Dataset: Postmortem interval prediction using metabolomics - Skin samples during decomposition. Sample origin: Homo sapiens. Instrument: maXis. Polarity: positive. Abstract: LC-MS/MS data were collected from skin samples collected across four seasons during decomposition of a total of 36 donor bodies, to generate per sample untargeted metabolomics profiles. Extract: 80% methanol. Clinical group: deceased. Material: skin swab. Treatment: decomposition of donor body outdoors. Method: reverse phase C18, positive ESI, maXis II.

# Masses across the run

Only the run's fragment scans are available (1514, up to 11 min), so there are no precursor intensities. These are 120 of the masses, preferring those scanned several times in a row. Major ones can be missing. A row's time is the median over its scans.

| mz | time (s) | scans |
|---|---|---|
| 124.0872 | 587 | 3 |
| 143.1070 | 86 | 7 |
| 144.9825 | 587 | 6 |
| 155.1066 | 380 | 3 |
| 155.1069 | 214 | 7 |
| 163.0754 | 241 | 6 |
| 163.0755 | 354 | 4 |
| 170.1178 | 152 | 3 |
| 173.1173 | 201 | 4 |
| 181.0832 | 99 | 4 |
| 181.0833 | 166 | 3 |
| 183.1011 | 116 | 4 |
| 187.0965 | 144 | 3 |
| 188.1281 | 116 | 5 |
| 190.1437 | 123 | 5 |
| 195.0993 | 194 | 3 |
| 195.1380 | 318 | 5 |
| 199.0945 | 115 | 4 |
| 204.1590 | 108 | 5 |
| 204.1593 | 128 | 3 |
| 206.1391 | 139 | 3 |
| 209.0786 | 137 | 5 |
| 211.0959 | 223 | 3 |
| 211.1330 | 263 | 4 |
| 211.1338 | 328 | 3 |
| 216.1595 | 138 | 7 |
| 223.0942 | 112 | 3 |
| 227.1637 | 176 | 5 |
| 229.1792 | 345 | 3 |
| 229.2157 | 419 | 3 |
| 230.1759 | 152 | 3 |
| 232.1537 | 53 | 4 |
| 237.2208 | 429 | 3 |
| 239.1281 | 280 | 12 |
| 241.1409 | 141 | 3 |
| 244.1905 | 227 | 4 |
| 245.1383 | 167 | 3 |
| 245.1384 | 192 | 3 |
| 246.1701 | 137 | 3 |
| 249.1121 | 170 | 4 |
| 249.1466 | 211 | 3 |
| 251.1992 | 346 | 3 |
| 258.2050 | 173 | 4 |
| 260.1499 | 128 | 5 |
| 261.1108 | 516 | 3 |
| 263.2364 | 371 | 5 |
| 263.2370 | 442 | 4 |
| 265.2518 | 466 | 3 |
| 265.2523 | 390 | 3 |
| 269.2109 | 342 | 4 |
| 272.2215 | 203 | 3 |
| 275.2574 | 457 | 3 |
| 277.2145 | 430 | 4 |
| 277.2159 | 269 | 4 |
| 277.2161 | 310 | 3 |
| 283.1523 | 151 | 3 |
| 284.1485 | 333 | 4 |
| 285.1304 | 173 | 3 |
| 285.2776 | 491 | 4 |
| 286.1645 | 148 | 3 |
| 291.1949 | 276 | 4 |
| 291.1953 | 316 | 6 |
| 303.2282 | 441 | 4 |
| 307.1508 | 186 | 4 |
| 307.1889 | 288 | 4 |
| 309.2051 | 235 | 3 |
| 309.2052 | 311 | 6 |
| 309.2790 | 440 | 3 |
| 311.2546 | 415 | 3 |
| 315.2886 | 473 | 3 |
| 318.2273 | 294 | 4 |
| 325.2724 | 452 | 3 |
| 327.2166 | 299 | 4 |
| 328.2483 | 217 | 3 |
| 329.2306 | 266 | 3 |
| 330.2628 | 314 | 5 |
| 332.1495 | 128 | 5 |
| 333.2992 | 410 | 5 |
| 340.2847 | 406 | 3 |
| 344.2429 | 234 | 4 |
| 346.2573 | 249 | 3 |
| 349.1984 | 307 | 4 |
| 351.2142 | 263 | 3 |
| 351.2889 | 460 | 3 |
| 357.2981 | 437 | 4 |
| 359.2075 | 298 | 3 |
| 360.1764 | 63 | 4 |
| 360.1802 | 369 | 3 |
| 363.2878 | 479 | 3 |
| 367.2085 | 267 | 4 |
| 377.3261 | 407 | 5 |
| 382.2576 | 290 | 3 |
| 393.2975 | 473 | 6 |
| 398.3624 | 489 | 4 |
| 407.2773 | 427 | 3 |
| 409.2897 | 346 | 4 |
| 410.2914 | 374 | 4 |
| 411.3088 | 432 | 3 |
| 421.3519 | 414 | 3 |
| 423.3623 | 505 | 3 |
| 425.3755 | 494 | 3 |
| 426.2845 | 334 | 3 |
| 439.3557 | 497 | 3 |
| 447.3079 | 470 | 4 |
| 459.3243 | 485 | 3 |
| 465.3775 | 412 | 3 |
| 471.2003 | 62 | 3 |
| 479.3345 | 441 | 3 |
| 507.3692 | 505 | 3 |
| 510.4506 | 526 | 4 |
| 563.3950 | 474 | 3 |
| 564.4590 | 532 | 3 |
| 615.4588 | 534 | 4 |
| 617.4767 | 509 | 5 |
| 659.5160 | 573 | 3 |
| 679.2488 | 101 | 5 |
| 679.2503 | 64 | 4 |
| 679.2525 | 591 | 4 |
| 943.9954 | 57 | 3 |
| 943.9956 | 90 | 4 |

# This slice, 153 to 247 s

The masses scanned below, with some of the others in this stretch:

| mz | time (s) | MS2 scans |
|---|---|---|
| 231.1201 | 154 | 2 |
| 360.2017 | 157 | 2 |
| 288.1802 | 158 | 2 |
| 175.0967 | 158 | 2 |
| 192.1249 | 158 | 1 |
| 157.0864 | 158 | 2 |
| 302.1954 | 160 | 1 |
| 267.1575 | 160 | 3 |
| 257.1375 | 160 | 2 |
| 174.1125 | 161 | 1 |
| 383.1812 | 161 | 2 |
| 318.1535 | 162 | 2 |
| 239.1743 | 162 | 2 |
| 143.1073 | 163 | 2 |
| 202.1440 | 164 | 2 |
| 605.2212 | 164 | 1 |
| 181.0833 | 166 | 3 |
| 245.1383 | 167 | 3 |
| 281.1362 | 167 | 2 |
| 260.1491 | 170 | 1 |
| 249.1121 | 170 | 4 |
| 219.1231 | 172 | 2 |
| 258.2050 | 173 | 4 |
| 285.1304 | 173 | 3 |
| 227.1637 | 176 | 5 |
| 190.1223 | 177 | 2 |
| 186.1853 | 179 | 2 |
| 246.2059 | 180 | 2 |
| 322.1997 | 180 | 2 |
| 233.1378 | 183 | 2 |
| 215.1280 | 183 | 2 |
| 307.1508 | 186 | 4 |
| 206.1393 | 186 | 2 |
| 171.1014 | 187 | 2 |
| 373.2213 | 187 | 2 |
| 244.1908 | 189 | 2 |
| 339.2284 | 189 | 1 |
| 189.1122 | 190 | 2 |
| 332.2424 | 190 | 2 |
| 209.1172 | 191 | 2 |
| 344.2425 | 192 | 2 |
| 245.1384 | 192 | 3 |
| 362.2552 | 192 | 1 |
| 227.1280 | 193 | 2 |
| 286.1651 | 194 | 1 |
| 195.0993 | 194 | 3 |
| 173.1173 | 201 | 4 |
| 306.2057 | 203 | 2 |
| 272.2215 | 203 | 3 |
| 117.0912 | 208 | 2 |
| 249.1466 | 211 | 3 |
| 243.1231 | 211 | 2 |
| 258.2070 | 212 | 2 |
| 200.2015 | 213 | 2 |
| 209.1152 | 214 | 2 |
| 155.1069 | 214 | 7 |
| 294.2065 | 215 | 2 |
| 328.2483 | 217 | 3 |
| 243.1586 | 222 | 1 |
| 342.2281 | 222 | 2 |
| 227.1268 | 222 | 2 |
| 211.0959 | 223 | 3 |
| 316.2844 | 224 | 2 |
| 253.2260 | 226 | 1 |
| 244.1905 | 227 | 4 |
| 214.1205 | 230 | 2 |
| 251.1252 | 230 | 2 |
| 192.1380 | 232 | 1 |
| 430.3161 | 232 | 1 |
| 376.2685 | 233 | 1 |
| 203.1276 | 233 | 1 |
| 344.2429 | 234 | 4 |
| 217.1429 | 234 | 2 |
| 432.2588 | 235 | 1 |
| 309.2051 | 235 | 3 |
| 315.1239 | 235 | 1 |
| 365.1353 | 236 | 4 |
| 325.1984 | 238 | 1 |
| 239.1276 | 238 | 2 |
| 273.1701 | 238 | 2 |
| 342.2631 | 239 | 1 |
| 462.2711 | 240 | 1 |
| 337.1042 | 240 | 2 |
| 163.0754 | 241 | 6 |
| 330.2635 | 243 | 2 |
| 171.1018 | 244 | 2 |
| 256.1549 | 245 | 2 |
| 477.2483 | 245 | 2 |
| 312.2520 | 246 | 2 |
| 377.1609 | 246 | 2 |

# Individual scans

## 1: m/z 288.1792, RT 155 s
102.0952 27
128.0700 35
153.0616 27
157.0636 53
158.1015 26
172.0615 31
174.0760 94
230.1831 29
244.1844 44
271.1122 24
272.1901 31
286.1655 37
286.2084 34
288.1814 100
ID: Composition C14H26NO5+; not identified further. This scan alone may not settle the call.

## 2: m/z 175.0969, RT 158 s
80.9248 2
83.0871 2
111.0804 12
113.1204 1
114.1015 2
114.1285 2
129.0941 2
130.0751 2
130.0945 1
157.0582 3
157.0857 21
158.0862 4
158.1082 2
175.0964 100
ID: Likely formula C8H14O4 ([M+H]+, ion C8H15O4+). This scan alone may not settle the call.
Structure candidates for C8H14O4 [M+H]+, most likely first: 0.36 Suberic acid, O=C(O)CCCCCCC(=O)O; 0.64 other
Peaks: 83.0871 C6H11+; 111.0804 C7H11O+; 157.0857 C8H13O3+; 175.0964 C8H15O4+ precursor

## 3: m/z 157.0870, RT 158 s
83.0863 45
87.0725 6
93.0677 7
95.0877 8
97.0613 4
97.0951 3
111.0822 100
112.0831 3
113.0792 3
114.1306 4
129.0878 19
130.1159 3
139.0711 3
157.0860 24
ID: Comes out with scan 2, and together they fit one molecule, C8H14O4, as [M+H]+ there and [M+H-H2O]+ here. The ion is then C8H13O3+.
Structure candidates, most likely first: 0.11 Suberic acid, O=C(O)CCCCCCC(=O)O as [M+H-H2O]+; 0.06 3,3,5-trimethyloxane-2,6-dione, CC1CC(C)(C)C(=O)OC1=O as [M+H]+; 0.04 3,3,5,5-tetramethyloxolane-2,4-dione, CC1(C)OC(=O)C(C)(C)C1=O as [M+H]+; 0.79 other
Peaks: 83.0863 C6H11+; 111.0822 C7H11O+; 157.0860 C8H13O3+ precursor

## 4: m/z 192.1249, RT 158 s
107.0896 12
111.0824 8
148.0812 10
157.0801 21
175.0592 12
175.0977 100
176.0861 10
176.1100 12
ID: Neutral losses: NH3 to 175.0977.

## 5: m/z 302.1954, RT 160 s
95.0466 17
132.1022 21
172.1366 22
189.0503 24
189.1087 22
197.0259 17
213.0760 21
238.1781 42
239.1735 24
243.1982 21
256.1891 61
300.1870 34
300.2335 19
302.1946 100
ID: Ion formula probably C15H28NO5+. Much of the strong signal is not assigned to this ion.

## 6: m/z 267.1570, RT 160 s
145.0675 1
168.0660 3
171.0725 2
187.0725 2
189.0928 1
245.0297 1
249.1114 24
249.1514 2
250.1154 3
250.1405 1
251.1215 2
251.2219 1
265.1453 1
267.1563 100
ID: Composition C15H23O4+; not identified further. This scan alone may not settle the call.

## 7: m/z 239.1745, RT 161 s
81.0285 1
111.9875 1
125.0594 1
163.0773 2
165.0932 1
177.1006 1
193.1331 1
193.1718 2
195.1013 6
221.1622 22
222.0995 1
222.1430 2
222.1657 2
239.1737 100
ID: Ion formula probably C13H23N2O2+. Another ion of the same compound would help confirm this.

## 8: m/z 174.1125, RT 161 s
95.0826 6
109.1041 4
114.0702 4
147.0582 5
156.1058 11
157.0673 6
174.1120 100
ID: Ion formula probably C8H16NO3+.

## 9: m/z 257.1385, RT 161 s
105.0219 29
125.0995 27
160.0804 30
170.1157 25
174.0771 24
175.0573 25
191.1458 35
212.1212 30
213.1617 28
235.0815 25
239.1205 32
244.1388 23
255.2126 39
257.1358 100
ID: Ion formula probably C13H21O5+. Another ion of the same compound would help confirm this. Much of the strong signal is not assigned to this ion.

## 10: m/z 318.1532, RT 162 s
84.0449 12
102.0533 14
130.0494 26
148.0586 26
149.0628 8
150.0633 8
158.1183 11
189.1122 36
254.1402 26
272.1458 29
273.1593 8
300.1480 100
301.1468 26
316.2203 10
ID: Neutral losses: CH2O2 + H2O to 254.1402, C5H7NO3 to 189.1122. By mass alone: 102.0533 C4H8NO2+, 84.0449 C4H6NO+.

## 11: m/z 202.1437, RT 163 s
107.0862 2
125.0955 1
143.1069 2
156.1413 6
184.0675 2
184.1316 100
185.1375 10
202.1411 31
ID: Likely formula C10H19NO3 ([M+H]+, ion C10H20NO3+).
Structure candidates for C10H19NO3 [M+H]+, most likely first: 0.31 9-(methylamino)-9-oxononanoic acid, CNC(=O)CCCCCCCC(=O)O; 0.69 other
Peaks: 184.1316 C10H18NO2+

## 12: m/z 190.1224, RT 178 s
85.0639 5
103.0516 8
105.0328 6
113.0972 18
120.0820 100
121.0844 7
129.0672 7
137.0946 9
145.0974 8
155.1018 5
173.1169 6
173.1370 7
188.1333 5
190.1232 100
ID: Composition C12H16NO+; not identified further.
Peaks: 85.0639 C5H9O+; 105.0328 C7H5O+; 113.0972 C7H13O+; 120.0820 C8H10N+; 137.0946 C9H13O+; 190.1232 C12H16NO+ precursor

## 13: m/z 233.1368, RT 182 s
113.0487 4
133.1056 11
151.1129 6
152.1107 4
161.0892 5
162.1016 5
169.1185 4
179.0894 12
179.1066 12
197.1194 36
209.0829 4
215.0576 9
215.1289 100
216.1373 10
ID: Ion formula probably C11H21O5+. Another ion of the same compound would help confirm this.
Peaks: 151.1129 C10H15O+; 179.1066 C11H15O2+; 197.1194 C11H17O3+; 215.1289 C11H19O4+

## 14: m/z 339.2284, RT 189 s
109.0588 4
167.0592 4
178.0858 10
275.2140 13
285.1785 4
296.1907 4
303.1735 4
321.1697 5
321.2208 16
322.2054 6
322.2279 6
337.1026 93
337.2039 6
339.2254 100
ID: Neutral losses: H2O to 321.2208, CH2O2 + H2O to 275.2140.

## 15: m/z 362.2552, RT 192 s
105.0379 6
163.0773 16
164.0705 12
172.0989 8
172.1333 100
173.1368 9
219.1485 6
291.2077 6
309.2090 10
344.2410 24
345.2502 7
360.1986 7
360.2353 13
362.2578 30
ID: Tentative formulas, best first: C18H36NO6+ 0.56. The first would be C18H35NO6 as [M+H]+. Under C18H36NO6+: peaks explained: 344.2410 C18H34NO5+, 309.2090 C18H29O4+, 172.1333 C9H18NO2+, 164.0705 C9H10NO2+.

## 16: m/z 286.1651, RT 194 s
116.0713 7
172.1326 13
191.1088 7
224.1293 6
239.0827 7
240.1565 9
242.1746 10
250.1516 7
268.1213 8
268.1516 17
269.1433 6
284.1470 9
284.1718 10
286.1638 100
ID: Neutral losses: CO2 to 242.1746. By mass alone: 116.0713 C5H10NO2+.

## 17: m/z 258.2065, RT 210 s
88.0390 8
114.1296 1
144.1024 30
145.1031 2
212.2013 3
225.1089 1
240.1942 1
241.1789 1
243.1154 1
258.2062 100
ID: Likely formula C14H27NO3 ([M+H]+, ion C14H28NO3+).
Peaks: 88.0390 C3H6NO2+; 144.1024 C7H14NO2+; 212.2013 C13H26NO+; 258.2062 C14H28NO3+ precursor

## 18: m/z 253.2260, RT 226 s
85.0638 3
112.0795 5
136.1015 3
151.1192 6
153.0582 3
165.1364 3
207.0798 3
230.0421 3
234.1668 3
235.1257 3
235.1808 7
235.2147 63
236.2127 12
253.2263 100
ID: Tentative formulas, best first: C15H29N2O+ 0.83. Under C15H29N2O+: peaks explained: 235.2147 C15H27N2+, 85.0638 C5H9O+. Neutral losses: H2O to 235.2147.

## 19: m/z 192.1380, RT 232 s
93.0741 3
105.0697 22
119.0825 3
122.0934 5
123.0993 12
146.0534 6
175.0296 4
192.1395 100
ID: Ion formula probably C12H18NO+.

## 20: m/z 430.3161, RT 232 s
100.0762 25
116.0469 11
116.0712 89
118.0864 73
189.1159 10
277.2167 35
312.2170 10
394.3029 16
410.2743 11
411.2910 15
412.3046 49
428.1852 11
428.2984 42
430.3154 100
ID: Ion formula probably C23H44NO6+.
Peaks: 100.0762 C5H10NO+; 116.0712 C5H10NO2+; 118.0864 C5H12NO2+; 312.2170 C17H30NO4+; 412.3046 C23H42NO5+; 430.3154 C23H44NO6+ precursor

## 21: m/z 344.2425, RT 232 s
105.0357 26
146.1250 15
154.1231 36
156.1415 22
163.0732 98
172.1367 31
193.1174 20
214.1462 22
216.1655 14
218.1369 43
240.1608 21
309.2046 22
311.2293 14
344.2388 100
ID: Neutral losses: H2O + NH3 to 309.2046.

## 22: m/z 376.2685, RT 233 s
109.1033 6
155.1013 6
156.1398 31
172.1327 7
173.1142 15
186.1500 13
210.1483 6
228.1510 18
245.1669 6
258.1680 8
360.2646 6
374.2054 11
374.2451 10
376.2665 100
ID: By mass alone: 156.1398 C9H18NO+.

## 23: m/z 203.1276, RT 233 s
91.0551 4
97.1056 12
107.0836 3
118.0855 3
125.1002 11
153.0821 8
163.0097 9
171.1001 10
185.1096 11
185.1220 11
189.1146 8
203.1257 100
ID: Composition C10H19O4+; not identified further. This scan alone may not settle the call.

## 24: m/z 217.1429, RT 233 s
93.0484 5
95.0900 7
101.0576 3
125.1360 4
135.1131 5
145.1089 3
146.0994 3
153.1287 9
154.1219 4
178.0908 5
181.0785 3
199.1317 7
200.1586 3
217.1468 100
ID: Neutral losses: H2O to 199.1317, CH2O2 + H2O to 153.1287.

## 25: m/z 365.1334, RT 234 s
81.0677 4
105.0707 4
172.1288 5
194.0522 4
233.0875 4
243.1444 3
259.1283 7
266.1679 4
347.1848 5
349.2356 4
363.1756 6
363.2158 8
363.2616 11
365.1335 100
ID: Ion formula probably C20H22NaO5+. Another ion of the same compound would help confirm this.

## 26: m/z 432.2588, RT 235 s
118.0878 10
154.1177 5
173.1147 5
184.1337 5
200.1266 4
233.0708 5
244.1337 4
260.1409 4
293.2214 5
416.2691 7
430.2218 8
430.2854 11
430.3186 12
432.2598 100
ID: By mass alone: 118.0878 C5H12NO2+.

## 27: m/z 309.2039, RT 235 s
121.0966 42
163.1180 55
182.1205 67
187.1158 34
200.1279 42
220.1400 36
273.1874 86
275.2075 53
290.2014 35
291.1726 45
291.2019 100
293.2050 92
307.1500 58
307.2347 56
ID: Ion formula probably C18H29O4+. This scan alone may not settle the call.

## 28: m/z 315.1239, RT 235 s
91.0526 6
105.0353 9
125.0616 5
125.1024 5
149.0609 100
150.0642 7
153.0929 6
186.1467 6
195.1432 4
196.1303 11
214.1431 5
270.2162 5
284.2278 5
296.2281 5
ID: Likely Diethylene glycol dibenzoate, O=C(OCCOCCOC(=O)c1ccccc1)c1ccccc1 (C18H18O5, [M+H]+). This scan alone may not settle the call.
Structure candidates for C18H18O5 [M+H]+, most likely first: 0.83 Diethylene glycol dibenzoate, O=C(OCCOCCOC(=O)c1ccccc1)c1ccccc1; 0.17 other
Peaks: 91.0526 C7H7+; 105.0353 C7H5O+ benzoyl; 149.0609 C9H9O2+; 153.0929 C9H13O2+

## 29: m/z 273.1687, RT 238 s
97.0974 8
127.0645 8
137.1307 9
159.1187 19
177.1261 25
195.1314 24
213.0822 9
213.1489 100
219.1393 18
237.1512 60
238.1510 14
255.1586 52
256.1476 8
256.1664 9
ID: Ion formula probably C14H25O5+.
Peaks: 159.1187 C12H15+; 177.1261 C12H17O+; 213.1489 C12H21O3+; 219.1393 C14H19O2+; 237.1512 C14H21O3+; 255.1586 C14H23O4+

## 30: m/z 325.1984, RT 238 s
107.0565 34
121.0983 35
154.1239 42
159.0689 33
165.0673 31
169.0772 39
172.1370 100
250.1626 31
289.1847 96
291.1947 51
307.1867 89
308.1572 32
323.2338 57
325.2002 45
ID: Ion formula probably C18H29O5+. This scan alone may not settle the call. Much of the strong signal is not assigned to this ion.

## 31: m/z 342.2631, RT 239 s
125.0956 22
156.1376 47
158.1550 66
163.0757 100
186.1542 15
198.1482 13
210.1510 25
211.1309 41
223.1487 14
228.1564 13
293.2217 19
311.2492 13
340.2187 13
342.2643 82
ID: Tentative formulas, best first: C19H36NO4+ 0.68. Under C19H36NO4+: fragment formulas: 211.1309 C12H19O3+, 210.1510 C12H20NO2+, 198.1482 C11H20NO2+, 163.0757 C10H11O2+, 158.1550 C9H20NO+, 156.1376 C9H18NO+, 125.0956 C8H13O+.

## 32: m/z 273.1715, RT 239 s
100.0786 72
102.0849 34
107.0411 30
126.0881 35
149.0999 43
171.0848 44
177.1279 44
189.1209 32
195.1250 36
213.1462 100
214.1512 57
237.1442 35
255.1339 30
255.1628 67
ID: Ion formula probably C14H25O5+. This scan alone may not settle the call. Much of the strong signal is not assigned to this ion.

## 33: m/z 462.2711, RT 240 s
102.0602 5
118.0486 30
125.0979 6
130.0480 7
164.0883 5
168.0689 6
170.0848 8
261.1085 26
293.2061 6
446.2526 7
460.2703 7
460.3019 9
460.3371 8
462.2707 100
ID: By mass alone: 125.0979 C8H13O+, 118.0486 C4H8NO3+.

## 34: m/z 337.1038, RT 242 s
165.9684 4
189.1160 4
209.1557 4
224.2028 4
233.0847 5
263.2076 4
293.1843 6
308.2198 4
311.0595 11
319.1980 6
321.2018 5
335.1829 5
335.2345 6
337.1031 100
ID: Ion formula probably C18H18NaO5+. Another ion of the same compound would help confirm this.

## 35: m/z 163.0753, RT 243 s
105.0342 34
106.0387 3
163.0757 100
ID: Composition C10H11O2+; not identified further. Possibly formed in the source.
Peaks: 105.0342 C7H5O+; 163.0757 C10H11O2+ precursor

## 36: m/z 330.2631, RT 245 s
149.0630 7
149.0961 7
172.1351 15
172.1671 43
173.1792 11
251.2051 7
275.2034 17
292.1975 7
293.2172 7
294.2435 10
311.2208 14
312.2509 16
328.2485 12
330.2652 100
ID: Ion formula probably C18H36NO4+.

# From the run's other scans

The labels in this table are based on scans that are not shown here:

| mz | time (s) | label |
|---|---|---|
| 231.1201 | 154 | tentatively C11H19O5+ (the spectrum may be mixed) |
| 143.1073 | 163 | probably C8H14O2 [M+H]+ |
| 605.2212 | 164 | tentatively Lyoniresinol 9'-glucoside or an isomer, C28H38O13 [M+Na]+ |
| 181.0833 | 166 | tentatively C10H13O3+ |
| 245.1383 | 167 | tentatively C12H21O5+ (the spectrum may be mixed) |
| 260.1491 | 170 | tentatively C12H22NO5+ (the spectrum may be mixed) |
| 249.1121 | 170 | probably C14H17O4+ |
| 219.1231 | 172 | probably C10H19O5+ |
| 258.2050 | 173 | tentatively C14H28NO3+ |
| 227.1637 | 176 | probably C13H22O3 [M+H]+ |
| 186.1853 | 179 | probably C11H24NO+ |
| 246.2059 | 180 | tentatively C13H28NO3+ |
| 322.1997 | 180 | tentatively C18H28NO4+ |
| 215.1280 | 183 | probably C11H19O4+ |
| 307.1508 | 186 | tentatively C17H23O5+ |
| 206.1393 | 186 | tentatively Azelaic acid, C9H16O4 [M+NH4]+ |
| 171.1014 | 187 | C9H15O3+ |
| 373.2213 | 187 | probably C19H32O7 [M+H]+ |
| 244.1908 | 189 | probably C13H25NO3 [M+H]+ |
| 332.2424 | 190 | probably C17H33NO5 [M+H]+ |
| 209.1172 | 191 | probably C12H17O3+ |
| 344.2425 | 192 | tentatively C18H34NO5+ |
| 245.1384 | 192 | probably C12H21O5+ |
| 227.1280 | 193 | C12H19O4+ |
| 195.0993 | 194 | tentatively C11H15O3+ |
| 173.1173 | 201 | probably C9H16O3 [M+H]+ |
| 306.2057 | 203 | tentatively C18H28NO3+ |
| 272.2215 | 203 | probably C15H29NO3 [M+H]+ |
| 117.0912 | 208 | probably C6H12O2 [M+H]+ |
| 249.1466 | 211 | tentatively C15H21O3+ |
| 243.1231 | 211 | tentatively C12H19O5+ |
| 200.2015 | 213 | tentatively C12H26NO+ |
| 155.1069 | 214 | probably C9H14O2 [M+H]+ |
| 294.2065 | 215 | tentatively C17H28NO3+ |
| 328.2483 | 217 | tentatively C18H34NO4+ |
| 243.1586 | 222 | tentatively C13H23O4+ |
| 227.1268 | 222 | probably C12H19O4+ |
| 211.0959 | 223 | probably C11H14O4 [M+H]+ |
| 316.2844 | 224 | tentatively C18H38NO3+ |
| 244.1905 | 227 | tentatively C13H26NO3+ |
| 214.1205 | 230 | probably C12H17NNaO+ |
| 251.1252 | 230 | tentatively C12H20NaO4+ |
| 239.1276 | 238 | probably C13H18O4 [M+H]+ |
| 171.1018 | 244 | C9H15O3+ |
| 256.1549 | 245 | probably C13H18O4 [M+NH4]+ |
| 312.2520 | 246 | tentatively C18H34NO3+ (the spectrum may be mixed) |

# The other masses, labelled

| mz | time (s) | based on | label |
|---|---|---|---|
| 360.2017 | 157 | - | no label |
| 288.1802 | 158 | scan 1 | probably C14H26NO5+ |
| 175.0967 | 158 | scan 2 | probably C8H14O4 [M+H]+ |
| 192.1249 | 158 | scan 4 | no label |
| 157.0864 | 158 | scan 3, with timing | probably [M+H-H2O]+ of the molecule that gives 175.0967 (C8H14O4) |
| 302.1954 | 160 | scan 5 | tentatively C15H28NO5+ (the spectrum may be mixed) |
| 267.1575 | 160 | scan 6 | probably C15H23O4+ |
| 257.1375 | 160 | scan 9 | tentatively C13H21O5+ (the spectrum may be mixed) |
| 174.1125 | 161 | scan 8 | tentatively C8H16NO3+ |
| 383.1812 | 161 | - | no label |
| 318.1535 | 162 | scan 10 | no label |
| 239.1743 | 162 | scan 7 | tentatively C13H23N2O2+ |
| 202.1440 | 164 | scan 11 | probably C10H19NO3 [M+H]+ |
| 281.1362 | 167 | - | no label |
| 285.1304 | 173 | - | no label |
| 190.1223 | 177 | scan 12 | C12H16NO+ |
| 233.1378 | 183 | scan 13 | tentatively C11H21O5+ |
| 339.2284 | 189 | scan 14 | no label |
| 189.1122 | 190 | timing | probably [M+H]+ of the molecule that gives 206.1393 (tentatively Azelaic acid) |
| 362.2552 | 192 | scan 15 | no label |
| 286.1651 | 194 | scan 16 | no label |
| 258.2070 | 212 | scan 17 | probably C14H27NO3 [M+H]+ |
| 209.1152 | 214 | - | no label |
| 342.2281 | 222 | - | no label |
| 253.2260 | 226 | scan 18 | no label |
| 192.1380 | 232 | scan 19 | tentatively C12H18NO+ |
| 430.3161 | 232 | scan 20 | tentatively C23H44NO6+ |
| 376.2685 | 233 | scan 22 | no label |
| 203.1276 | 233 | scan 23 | probably C10H19O4+ |
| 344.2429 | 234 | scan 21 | no label |
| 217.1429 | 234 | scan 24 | no label |
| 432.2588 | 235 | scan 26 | no label |
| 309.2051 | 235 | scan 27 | tentatively C18H29O4+ |
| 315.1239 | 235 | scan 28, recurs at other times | likely Diethylene glycol dibenzoate, C18H18O5 [M+H]+, usually a lab contaminant (perhaps background, or a peak's tail) |
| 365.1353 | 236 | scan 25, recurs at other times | tentatively C20H22NaO5+ (perhaps background, or a peak's tail) |
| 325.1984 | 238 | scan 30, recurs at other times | tentatively C18H29O5+ (the spectrum may be mixed) (perhaps background, or a peak's tail) |
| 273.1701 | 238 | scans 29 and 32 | tentatively C14H25O5+ |
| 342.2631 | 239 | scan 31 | no label |
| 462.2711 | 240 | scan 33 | no label |
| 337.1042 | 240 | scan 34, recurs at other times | tentatively C18H18NaO5+ (perhaps background, or a peak's tail) |
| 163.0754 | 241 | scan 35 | C10H11O2+ |
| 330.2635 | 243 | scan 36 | tentatively C18H36NO4+ |
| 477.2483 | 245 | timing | probably [2M+H]+ of the molecule that gives 256.1549 (C13H18O4) |
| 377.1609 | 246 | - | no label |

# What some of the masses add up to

- At 158 s, 2 masses probably come from one molecule, C8H14O4: 175.0967 [M+H]+ and 157.0864 [M+H-H2O]+.
- At 186 s, 2 masses probably come from one molecule, tentatively Azelaic acid (C9H16O4): 206.1393 [M+NH4]+ and 189.1122 [M+H]+.
- At 245 s, 2 masses probably come from one molecule, C13H18O4: 256.1549 [M+NH4]+ and 477.2483 [2M+H]+.